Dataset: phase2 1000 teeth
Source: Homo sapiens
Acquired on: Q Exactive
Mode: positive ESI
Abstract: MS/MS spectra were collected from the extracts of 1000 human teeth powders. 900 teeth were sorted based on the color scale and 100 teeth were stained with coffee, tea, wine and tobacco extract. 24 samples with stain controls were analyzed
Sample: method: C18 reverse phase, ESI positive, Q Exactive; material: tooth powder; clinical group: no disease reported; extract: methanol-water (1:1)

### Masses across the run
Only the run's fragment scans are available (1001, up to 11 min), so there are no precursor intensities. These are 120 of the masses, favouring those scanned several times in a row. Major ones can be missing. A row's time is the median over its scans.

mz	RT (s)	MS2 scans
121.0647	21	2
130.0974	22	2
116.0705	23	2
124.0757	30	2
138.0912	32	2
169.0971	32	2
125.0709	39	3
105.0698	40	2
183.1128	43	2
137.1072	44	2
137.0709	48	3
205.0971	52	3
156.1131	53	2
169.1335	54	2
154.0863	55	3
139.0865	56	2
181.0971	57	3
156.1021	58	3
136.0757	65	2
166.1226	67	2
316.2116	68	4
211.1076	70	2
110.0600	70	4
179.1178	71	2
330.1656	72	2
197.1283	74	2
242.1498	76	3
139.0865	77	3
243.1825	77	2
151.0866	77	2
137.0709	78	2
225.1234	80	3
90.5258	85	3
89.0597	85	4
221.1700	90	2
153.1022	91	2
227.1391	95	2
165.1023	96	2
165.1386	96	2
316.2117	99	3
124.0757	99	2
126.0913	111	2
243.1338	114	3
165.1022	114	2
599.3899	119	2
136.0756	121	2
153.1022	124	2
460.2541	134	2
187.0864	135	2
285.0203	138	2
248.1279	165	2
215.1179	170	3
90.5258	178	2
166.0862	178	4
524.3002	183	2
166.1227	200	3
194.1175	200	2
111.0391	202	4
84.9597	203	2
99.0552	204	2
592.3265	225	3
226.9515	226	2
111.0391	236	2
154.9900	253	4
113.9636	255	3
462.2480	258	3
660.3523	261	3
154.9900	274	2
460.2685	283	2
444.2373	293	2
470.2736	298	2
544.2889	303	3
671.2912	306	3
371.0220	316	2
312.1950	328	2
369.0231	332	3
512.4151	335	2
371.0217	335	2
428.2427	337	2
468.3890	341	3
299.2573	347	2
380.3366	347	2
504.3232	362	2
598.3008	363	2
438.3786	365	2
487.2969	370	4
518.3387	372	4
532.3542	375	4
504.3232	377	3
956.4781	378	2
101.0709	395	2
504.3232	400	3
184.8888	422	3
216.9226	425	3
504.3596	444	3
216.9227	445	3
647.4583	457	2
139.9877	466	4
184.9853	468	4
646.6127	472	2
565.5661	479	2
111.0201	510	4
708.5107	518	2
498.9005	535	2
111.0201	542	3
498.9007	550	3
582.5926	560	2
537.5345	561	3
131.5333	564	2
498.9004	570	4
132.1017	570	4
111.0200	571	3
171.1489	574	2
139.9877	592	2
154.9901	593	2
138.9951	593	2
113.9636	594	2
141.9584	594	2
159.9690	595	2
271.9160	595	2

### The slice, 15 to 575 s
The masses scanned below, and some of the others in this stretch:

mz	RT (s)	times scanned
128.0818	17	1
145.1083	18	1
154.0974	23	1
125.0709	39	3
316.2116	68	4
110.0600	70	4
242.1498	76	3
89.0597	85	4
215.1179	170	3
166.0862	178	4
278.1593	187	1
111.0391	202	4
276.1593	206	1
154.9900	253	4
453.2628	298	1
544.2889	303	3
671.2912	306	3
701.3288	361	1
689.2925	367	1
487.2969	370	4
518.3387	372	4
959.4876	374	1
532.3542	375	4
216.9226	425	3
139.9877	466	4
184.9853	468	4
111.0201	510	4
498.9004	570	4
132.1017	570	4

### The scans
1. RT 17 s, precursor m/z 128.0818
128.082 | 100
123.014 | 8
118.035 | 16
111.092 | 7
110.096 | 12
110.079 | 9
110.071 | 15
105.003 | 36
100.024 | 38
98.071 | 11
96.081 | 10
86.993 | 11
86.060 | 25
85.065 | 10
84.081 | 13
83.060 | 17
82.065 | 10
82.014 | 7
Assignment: Ion C5H10N3O+, likely [M+H]+ of C5H9N3O; structure open.

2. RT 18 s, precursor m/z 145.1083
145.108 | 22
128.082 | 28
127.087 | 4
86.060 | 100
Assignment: [M+H]+ of C5H12N4O, probably 4-guanidinobutanamide, NC(=O)CCCN=C(N)N. Confidence 0.86. Likely class: Carboxylic acids and derivatives.
Chance of each structure for C5H12N4O [M+H]+:
  4-guanidinobutanamide, NC(=O)CCCN=C(N)N: 86%
  4-(hydrazinylmethylideneamino)butanamide, NN=CNCCCC(N)=O: 4%
  none of these: 10%
Peak assignments:
  145.108: C5H13N4O+ precursor
  128.082: C5H10N3O+ (loss of NH3)
  86.060: C4H8NO+ (piece *CCCC(N)=O)

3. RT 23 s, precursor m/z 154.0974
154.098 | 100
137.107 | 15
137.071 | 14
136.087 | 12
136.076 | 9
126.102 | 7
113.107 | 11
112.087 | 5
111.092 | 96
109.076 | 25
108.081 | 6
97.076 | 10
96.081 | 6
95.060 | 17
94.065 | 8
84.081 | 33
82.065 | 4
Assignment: Ion C7H12N3O+, likely [M+H]+ of C7H11N3O; structure open. Confidence 0.74.
Peak assignments:
  154.098: C7H12N3O+ precursor
  137.071: C7H9N2O+ (loss of NH3)
  136.087: C7H10N3+ (loss of H2O)
  126.102: C6H12N3+ (loss of CO)
  112.087: C5H10N3+ (loss of C2H2O)
  111.092: C6H11N2+ (loss of HNCO)
  109.076: C6H9N2+ (loss of CH3NO)
  97.076: C5H9N2+ (loss of C2H3NO)
  96.081: C6H10N+ (loss of CH2N2O)
  95.060: C5H7N2+ (loss of C2H5NO)
  94.065: C6H8N+ (loss of CH4N2O)
  84.081: C5H10N+ (loss of C2H2N2O)
  82.065: C5H8N+ (loss of C2H4N2O)

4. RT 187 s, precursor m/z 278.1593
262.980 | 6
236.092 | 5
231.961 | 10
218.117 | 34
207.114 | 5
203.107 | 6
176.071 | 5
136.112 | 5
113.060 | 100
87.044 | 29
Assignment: Fragments with one fitting formula: 113.060 C6H9O2+, 87.044 C4H7O2+. Formula: undetermined. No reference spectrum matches.

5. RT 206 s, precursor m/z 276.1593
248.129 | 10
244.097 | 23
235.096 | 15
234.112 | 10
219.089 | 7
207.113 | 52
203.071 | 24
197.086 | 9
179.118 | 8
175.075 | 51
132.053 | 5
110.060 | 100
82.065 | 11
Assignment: Fragments with one fitting formula: 110.060 C6H8NO+, 82.065 C5H8N+. Formula: undetermined. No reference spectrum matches.

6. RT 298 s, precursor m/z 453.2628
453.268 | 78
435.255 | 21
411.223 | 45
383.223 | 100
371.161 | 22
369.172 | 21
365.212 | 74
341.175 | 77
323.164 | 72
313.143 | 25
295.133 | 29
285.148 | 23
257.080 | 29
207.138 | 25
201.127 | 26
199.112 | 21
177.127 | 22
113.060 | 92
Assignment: Fragments with one fitting formula: 113.060 C6H9O2+. Formula: undetermined. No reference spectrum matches.

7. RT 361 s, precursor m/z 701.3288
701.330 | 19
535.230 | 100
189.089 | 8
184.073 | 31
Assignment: Formula candidates: C40H44F3N4O4+ 0.50. Top candidate: [M+H]+ of C40H43F3N4O4. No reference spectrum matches.

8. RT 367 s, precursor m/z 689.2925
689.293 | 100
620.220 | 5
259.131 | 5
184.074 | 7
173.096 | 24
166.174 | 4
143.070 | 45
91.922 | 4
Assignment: Fragments with one fitting formula: 143.070 C7H11O3+. Formula candidates: C37H46NaO11+ 0.45. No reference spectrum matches.

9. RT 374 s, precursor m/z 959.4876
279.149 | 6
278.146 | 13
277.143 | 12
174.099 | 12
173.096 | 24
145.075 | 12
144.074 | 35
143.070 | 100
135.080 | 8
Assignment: Tentative composition C56H72NaO12+. This ion alone may not settle the call. Confidence 0.64.
Peak assignments:
  277.143: C16H21O4+
  173.096: C12H13O+
  143.070: C7H11O3+
  135.080: C9H11O+

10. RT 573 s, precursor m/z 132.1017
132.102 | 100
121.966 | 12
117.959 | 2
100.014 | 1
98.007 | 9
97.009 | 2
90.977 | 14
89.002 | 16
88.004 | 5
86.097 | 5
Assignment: Ion C6H14NO2+, likely [M+H]+ of C6H13NO2; structure open.

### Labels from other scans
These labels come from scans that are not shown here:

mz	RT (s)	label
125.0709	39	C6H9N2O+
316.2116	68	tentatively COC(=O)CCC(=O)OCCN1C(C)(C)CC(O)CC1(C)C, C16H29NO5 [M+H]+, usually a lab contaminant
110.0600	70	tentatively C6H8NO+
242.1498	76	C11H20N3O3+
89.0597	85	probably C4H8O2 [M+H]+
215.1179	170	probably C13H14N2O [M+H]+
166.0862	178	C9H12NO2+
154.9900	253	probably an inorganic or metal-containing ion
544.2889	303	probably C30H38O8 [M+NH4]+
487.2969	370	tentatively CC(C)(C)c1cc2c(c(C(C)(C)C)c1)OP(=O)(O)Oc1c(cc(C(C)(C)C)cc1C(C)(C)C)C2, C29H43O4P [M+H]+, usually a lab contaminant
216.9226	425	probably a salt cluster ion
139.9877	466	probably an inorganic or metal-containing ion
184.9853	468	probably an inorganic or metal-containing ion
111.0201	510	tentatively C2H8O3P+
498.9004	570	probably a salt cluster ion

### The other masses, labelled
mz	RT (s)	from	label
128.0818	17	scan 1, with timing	probably [M+H-NH3]+ of the molecule that gives 145.1083 (likely 4-guanidinobutanamide)
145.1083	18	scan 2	likely 4-guanidinobutanamide, C5H12N4O [M+H]+
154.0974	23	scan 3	probably C7H11N3O [M+H]+
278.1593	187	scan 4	no label
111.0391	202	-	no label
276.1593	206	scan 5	no label
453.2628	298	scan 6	no label
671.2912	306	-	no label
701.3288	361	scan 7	no label
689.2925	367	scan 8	no label
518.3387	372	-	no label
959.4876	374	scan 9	tentatively C56H72NaO12+
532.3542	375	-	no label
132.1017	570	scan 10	probably C6H13NO2 [M+H]+

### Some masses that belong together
- At 18 s, 2 masses probably come from one molecule, likely 4-guanidinobutanamide (C5H12N4O): 145.1083 [M+H]+ and 128.0818 [M+H-NH3]+.